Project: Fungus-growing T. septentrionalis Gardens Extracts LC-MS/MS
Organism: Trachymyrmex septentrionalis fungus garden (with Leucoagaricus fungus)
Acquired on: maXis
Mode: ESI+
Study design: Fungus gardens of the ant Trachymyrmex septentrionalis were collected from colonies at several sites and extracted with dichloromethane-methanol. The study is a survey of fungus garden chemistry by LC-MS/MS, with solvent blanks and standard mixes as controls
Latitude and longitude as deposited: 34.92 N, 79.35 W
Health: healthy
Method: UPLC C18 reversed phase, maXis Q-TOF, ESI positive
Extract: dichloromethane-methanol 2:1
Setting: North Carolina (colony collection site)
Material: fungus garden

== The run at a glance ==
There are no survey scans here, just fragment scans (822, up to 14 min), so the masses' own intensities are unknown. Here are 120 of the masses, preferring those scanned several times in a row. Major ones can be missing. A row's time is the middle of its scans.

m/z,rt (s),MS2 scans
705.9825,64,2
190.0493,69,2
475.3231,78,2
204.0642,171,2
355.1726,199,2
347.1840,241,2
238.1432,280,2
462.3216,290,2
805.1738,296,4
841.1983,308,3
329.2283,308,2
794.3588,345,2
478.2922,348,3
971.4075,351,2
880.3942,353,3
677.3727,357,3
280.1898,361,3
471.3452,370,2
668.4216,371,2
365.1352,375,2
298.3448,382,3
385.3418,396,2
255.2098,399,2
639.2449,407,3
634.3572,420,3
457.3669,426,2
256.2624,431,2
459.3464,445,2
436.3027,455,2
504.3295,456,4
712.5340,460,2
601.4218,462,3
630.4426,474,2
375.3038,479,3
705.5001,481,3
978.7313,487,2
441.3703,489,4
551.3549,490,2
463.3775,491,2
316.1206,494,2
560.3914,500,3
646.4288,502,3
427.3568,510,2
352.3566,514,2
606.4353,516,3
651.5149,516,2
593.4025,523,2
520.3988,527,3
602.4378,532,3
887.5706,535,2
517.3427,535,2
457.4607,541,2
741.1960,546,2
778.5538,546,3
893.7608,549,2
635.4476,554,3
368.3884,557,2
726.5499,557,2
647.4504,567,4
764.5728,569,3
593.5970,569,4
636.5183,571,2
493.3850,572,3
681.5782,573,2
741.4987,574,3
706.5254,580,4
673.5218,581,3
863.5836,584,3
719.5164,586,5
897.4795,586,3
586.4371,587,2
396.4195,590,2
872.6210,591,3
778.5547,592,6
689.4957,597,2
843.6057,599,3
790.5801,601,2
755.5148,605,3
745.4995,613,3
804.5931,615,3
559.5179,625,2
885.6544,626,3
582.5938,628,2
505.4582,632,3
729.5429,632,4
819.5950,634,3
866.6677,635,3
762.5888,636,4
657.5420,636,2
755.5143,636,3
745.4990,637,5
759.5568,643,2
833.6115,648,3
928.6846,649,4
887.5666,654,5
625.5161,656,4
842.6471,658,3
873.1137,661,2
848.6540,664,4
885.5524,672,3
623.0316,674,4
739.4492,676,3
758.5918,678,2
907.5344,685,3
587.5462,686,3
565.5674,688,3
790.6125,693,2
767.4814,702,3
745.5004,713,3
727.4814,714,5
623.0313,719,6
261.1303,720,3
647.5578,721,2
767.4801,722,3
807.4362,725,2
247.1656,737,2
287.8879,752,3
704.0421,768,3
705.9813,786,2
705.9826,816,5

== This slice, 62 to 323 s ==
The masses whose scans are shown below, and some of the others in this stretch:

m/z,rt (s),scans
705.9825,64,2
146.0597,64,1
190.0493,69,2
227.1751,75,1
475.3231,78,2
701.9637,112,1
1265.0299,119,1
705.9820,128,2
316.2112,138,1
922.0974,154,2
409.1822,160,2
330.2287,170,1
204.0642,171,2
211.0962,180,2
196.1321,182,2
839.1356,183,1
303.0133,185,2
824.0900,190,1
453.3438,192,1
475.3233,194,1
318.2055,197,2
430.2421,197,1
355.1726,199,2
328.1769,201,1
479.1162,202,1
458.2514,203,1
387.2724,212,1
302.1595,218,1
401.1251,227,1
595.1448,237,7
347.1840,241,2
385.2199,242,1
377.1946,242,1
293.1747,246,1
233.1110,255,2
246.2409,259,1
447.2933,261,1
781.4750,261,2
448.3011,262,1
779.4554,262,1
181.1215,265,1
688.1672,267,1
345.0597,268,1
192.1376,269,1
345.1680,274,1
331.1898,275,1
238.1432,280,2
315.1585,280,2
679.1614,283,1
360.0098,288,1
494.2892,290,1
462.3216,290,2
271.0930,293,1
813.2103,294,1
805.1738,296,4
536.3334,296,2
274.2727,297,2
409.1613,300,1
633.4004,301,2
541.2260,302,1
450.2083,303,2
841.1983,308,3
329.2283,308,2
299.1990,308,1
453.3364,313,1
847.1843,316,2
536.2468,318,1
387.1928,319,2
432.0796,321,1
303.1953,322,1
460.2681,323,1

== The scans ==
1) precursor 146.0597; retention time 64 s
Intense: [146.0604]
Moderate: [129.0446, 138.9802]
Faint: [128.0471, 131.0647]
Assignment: Composition C9H8NO+; not identified further.

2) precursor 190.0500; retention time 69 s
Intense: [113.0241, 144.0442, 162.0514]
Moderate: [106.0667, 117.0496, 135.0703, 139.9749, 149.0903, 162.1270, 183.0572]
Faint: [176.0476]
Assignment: Likely formula C10H7NO3 ([M+H]+, ion C10H8NO3+).

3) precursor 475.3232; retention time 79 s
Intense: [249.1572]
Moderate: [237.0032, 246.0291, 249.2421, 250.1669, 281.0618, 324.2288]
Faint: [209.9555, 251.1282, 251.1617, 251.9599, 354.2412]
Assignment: Ion formula probably C24H44N4NaO4+. Another ion of the same compound would help confirm this. (p = 0.51).
Annotated peaks:
251.1617 = C13H24NaO3+

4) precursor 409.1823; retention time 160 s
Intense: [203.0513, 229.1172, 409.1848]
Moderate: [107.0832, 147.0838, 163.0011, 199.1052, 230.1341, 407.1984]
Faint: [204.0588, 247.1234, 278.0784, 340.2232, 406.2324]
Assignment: Likely formula C19H30O8 ([M+Na]+, ion C19H30NaO8+).

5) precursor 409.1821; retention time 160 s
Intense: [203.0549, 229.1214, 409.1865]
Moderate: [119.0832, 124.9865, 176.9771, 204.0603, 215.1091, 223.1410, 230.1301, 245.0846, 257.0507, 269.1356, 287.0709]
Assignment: Ion formula probably C19H30NaO8+.

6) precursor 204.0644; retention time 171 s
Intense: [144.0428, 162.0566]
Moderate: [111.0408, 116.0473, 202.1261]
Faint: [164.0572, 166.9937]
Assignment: Ion formula probably C11H10NO3+. The call may need more than this one scan.

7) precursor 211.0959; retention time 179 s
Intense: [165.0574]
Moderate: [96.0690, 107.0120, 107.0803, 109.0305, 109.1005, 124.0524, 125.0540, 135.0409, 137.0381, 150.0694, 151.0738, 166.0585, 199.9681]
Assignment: Likely formula C11H14O4 ([M+H]+, ion C11H15O4+). Much of the strong signal is not assigned to this ion.

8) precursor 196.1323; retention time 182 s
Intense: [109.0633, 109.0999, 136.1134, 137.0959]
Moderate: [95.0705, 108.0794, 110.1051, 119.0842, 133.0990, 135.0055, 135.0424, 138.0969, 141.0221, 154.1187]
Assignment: Composition C11H18NO2+; not identified further. This scan alone may not settle the call. Much of the strong signal is not assigned to this ion.

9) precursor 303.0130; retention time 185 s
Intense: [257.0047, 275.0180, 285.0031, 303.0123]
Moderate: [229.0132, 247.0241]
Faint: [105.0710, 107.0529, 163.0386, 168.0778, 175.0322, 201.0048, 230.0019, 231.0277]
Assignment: Tentatively Ellagic acid, O=c1oc2c(O)c(O)cc3c(=O)oc4c(O)c(O)cc1c4c23 (C14H6O8, [M+H]+). (p = 0.57).
Annotated peaks:
231.0277 = C12H7O5+ (loss of C2O3)
247.0241 = C12H7O6+ (loss of C2O2)
275.0180 = C13H7O7+ (loss of CO)
303.0123 = C14H7O8+ precursor
Structure candidates for C14H6O8 [M+H]+, most likely first:
Ellagic acid, O=c1oc2c(O)c(O)cc3c(=O)oc4c(O)c(O)cc1c4c23: 0.57
O=c1oc2c(O)c(O)c(O)c3c(=O)oc4cc(O)cc1c4c23: 0.04
O=c1oc2c(O)cc3c(O)c(=O)oc4c(O)cc(c1O)c2c34: 0.04
not listed: 0.35

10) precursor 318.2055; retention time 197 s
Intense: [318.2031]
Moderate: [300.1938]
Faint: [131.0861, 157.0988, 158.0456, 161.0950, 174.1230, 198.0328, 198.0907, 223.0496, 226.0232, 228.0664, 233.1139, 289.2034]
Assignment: Neutral losses: H2O to 300.1938. By mass alone: 131.0861 C10H11+. No formula scored well. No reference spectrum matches.

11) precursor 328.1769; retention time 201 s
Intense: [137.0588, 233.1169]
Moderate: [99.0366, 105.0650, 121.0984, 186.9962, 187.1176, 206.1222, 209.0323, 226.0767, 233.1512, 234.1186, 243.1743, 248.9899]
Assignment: By mass alone: 105.0650 C3H9N2O2+. No formula scored well. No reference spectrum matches.

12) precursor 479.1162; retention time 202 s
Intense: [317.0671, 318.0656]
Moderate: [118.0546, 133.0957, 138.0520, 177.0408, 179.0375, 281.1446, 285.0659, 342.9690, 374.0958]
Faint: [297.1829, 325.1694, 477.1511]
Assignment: Composition C22H23O12+; not identified further. Much of the strong signal is not assigned to this ion.

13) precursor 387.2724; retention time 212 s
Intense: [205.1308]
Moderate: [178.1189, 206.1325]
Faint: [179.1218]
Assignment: Composition C20H36N4NaO2+; not identified further. (p = 0.98).
Annotated peaks:
205.1308 = C10H18N2NaO+

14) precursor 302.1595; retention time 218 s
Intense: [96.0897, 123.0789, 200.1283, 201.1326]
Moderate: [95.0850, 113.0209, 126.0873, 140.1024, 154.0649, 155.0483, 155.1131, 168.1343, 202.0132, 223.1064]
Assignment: Ion formula probably C14H24NO6+. Much of the strong signal is not assigned to this ion.

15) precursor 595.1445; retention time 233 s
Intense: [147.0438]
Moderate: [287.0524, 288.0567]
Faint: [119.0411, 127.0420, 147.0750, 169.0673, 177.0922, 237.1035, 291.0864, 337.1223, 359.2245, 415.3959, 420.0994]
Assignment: Likely formula C30H26O13 ([M+H]+, ion C30H27O13+). (p = 0.86).
Annotated peaks:
147.0438 = C9H7O2+
291.0864 = C15H15O6+

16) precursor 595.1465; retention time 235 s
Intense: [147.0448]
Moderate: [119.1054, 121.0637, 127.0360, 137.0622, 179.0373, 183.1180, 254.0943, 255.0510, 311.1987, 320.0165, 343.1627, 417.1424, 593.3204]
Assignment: Ion formula probably C30H27O13+. (p = 0.69).
Annotated peaks:
121.0637 = C8H9O+
147.0448 = C9H7O2+
183.1180 = C14H15+
254.0943 = C16H14O3+•
255.0510 = C11H11O7+
320.0165 = C14H8O9+•

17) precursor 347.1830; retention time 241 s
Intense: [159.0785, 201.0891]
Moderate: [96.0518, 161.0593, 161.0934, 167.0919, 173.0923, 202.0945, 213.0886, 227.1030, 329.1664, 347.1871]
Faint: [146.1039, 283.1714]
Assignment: Composition C20H27O5+; not identified further. This scan alone may not settle the call. Much of the strong signal is not assigned to this ion.

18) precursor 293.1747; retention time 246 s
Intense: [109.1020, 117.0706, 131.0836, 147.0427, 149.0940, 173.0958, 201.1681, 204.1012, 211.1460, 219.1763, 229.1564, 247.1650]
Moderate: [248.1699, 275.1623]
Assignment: Likely formula C17H24O4 ([M+H]+, ion C17H25O4+). Much of the strong signal is not assigned to this ion.

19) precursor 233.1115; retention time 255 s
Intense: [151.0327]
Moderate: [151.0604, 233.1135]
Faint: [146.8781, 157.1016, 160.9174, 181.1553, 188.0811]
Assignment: Likely formula C13H16N2S ([M+H]+, ion C13H17N2S+). This scan alone may not settle the call. (p = 0.83).
Annotated peaks:
151.0327 = C7H7N2S+ (loss of C6H10)
157.1016 = C12H13+ (loss of CH4N2S)
233.1135 = C13H17N2S+ precursor
Structure candidates for C13H16N2S [M+H]+, most likely first:
N-Cyclohexyl-1,3-benzothiazol-2-amine, c1ccc2sc(NC3CCCCC3)nc2c1: 0.26
not listed: 0.74

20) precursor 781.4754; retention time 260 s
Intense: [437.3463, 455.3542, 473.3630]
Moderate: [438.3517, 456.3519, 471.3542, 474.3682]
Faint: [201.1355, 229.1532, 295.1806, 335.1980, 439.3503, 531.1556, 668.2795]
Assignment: Ion formula probably C42H69O13+. (p = 0.84).
Annotated peaks:
437.3463 = C23H49O7+
455.3542 = C30H47O3+
473.3630 = C30H49O4+

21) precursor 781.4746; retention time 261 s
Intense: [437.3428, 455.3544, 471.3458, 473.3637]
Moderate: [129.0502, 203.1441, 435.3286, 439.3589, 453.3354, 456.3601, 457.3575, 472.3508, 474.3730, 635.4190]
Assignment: Likely formula C42H68O13 ([M+H]+, ion C42H69O13+). (p = 0.88).
Annotated peaks:
203.1441 = C14H19O+
437.3428 = C30H45O2+
439.3589 = C30H47O2+
453.3354 = C30H45O3+
455.3544 = C30H47O3+
471.3458 = C30H47O4+
473.3637 = C30H49O4+
474.3730 = C30H50O4+•
635.4190 = C36H59O9+
Structure candidates for C42H68O13 [M+H]+, most likely first:
Saikosaponin A, CC1OC(OC2CCC3(C)C(CCC4(C)C3C=CC35OCC6(CCC(C)(C)CC63)C(O)CC45C)C2(C)CO)C(O)C(OC2OC(CO)C(O)C(O)C2O)C1O: 0.15
CC1OC(OCC2OC(OC3CCC4(C)C(CCC5(C)C4CC=C4C6CC(C)(C)CCC6(C(=O)O)CCC45C)C3(C)CO)C(O)C(O)C2O)C(O)C(O)C1O: 0.06
CC1OC(OC2C(OC3CCC4(C)C(CCC5(C)C4CC=C4C6CC(C)(C)CCC6(C(=O)O)CCC45C)C3(C)CO)OC(CO)C(O)C2O)C(O)C(O)C1O: 0.04
Bryonioside g, CC(CCC(=O)C(C)(C)O)C1CCC2(C)C3CC=C4C(CCC(OC5OC(CO)C(O)C(O)C5OC5OC(C)C(O)C(O)C5O)C4(C)C)C3(C)C(=O)CC12C: 0.04
not listed: 0.71

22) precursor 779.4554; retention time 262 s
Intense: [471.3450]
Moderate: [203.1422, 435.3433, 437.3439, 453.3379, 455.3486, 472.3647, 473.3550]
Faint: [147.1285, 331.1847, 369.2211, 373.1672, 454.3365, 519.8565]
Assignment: Ion formula probably C42H67O13+. (p = 0.84).
Annotated peaks:
203.1422 = C14H19O+
369.2211 = C27H29O+
373.1672 = C21H25O6+
437.3439 = C30H45O2+
453.3379 = C30H45O3+
471.3450 = C30H47O4+

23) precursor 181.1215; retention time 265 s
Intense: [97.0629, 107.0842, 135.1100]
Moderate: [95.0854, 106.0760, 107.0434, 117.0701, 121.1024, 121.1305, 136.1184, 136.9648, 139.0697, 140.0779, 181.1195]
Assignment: Likely formula C11H16O2 ([M+H]+, ion C11H17O2+). Much of the strong signal is not assigned to this ion.

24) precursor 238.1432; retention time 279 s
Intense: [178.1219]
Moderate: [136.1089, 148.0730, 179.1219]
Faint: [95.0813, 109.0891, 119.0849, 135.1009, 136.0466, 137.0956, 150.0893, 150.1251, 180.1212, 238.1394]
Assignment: Likely formula C13H19NO3 ([M+H]+, ion C13H20NO3+). This scan alone may not settle the call. (p = 0.79).
Annotated peaks:
178.1219 = C11H16NO+ (loss of C2H4O2)

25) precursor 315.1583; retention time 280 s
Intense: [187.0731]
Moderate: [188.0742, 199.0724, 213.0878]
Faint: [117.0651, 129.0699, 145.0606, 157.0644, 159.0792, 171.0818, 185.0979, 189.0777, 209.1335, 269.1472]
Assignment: Composition C19H23O4+; not identified further. This scan alone may not settle the call. Much of the strong signal is not assigned to this ion.

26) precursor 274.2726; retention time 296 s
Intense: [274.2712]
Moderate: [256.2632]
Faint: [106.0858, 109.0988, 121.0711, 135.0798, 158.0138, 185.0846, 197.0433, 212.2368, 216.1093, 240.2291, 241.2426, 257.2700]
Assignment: Neutral losses: H2O to 256.2632. Formula candidates: C16H36NO2+, score 0.78. Top candidate: [M+H]+ of C16H35NO2. Assuming C16H36NO2+: assigned product ions: 256.2632 C16H34NO+, 212.2368 C14H30N+, 106.0858 C4H12NO2+. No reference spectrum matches.

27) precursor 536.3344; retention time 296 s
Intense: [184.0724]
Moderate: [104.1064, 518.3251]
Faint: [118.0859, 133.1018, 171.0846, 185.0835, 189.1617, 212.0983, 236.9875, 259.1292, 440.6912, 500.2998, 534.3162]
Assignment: Likely formula C26H50NO8P ([M+H]+, ion C26H51NO8P+). (p = 0.80). Likely class: Glycerophospholipids.
Annotated peaks:
104.1064 = C5H14NO+
118.0859 = C5H12NO2+
133.1018 = C10H13+
184.0724 = C5H15NO4P+
259.1292 = C9H24O6P+
518.3251 = C26H49NO7P+ (loss of H2O)

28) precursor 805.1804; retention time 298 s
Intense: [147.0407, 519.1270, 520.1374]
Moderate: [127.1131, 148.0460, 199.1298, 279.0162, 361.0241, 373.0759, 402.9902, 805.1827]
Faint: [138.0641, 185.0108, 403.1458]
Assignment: By mass alone: 127.1131 C8H15O+. No formula scored well. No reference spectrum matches.

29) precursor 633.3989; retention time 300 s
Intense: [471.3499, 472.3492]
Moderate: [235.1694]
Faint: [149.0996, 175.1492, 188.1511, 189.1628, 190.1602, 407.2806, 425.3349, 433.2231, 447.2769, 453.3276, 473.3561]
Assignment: Ion formula probably C36H57O9+. (p = 0.56).
Annotated peaks:
175.1492 = C13H19+
189.1628 = C14H21+
235.1694 = C15H23O2+
433.2231 = C24H33O7+
447.2769 = C26H39O6+
471.3499 = C30H47O4+

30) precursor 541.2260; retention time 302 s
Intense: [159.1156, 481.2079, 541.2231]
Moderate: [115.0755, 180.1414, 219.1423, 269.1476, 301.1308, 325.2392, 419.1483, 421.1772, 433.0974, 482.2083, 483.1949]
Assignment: Neutral losses: C2H4O2 to 481.2079. No formula scored well. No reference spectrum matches.

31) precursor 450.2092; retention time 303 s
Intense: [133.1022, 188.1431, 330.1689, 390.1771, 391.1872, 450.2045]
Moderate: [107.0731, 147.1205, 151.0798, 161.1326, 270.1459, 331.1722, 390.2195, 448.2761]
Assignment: Neutral losses: C6H12O6 to 270.1459. By mass alone: 161.1326 C12H17+, 133.1022 C10H13+. No formula scored well. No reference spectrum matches.

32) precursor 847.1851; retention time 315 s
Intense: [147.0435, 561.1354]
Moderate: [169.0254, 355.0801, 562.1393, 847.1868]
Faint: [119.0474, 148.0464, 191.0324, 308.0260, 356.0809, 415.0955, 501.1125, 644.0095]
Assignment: Tentatively CC(=O)OC1C(COC(=O)C=Cc2ccc(O)cc2)OC(Oc2c(-c3ccc(O)cc3)oc3cc(O)cc(O)c3c2=O)C(OC(=O)C=Cc2ccc(O)cc2)C1OC(C)=O or a related isomer (C43H36O17, [M+Na]+). (p = 0.52).
Annotated peaks:
147.0435 = C9H7O2+
169.0254 = C9H6NaO2+
847.1868 = C43H36NaO17+ precursor
Structure candidates for C43H36O17 [M+Na]+, most likely first:
CC(=O)OC1C(COC(=O)C=Cc2ccc(O)cc2)OC(Oc2c(-c3ccc(O)cc3)oc3cc(O)cc(O)c3c2=O)C(OC(=O)C=Cc2ccc(O)cc2)C1OC(C)=O: 0.31
CC(=O)OC1C(Oc2c(-c3ccc(O)cc3)oc3cc(O)cc(O)c3c2=O)OC(COC(=O)C=Cc2ccc(O)cc2)C(OC(=O)C=Cc2ccc(O)cc2)C1OC(C)=O: 0.25
CC(=O)OCC1OC(Oc2c(-c3ccc(O)cc3)oc3cc(O)cc(O)c3c2=O)C(OC(=O)C=Cc2ccc(O)cc2)C(OC(C)=O)C1OC(=O)C=Cc1ccc(O)cc1: 0.10
not listed: 0.34

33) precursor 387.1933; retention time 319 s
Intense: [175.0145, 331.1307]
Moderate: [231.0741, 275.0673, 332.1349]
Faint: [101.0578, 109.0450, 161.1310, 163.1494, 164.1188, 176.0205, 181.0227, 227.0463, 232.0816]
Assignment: Ion formula probably C19H32O6P+. (p = 0.66).
Annotated peaks:
175.0145 = C6H8O4P+
227.0463 = C10H12O4P+
275.0673 = C11H16O6P+
331.1307 = C15H24O6P+ (loss of C4H8)
Structure candidates for C19H31O6P [M+H]+, most likely first:
CC(C)(C)c1ccc(OP2(=O)OCC(CO)(CO)CO2)c(C(C)(C)C)c1 (in silico): 0.18
not listed: 0.82

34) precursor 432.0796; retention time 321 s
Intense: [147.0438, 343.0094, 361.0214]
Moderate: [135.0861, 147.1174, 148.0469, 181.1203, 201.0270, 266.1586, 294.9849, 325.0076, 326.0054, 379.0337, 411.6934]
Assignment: By mass alone: 147.1174 C11H15+. Formula candidates: C15H19N3O10P+, score 0.30. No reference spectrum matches.

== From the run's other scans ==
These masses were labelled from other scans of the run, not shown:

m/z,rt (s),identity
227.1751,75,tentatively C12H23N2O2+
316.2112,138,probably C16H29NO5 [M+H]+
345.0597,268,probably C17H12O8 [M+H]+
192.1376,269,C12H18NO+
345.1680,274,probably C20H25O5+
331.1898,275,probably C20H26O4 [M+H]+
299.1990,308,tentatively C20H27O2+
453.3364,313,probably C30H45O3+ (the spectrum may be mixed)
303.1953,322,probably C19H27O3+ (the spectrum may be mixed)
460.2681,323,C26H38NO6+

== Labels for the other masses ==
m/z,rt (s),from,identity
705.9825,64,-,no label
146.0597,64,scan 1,probably C9H8NO+
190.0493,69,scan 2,probably C10H7NO3 [M+H]+
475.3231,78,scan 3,tentatively C24H44N4NaO4+
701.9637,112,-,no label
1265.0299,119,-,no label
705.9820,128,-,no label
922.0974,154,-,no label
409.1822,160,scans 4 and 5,probably C19H30O8 [M+Na]+
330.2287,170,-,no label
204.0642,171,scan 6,tentatively C11H10NO3+
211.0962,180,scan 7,probably C11H14O4 [M+H]+ (the spectrum may be mixed)
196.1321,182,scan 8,probably C11H18NO2+ (the spectrum may be mixed)
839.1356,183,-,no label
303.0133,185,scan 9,"tentatively Ellagic acid, C14H6O8 [M+H]+"
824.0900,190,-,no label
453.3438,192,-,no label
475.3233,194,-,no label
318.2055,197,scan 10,no label
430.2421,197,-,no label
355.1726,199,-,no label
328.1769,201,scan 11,no label
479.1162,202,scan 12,probably C22H23O12+ (the spectrum may be mixed)
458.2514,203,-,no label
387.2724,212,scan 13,C20H36N4NaO2+
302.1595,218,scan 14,tentatively C14H24NO6+ (the spectrum may be mixed)
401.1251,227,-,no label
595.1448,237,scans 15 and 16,probably C30H26O13 [M+H]+
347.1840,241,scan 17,probably C20H27O5+ (the spectrum may be mixed)
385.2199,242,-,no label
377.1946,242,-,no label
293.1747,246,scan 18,probably C17H24O4 [M+H]+ (the spectrum may be mixed)
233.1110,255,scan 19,probably C13H16N2S [M+H]+
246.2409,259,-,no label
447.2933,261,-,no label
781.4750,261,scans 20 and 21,probably C42H68O13 [M+H]+
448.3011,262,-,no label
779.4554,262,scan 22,tentatively C42H67O13+
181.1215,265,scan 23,probably C11H16O2 [M+H]+ (the spectrum may be mixed)
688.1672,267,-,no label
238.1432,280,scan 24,probably C13H19NO3 [M+H]+
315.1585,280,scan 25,probably C19H23O4+ (the spectrum may be mixed)
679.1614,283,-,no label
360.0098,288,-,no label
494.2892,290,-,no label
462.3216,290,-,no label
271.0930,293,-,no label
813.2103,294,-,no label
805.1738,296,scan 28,no label
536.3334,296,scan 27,probably C26H50NO8P [M+H]+
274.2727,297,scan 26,no label
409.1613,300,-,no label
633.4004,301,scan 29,tentatively C36H57O9+
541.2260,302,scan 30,no label
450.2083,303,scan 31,no label
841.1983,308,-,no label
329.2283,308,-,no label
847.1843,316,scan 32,"tentatively CC(=O)OC1C(COC(=O)C=Cc2ccc(O)cc2)OC(Oc2c(-c3ccc(O)cc3)oc3cc(O)cc(O)c3c2=O)C(OC(=O)C=Cc2ccc(O)cc2)C1OC(C)=O or an isomer, C43H36O17 [M+Na]+"
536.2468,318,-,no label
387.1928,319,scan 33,tentatively C19H32O6P+
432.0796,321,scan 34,no label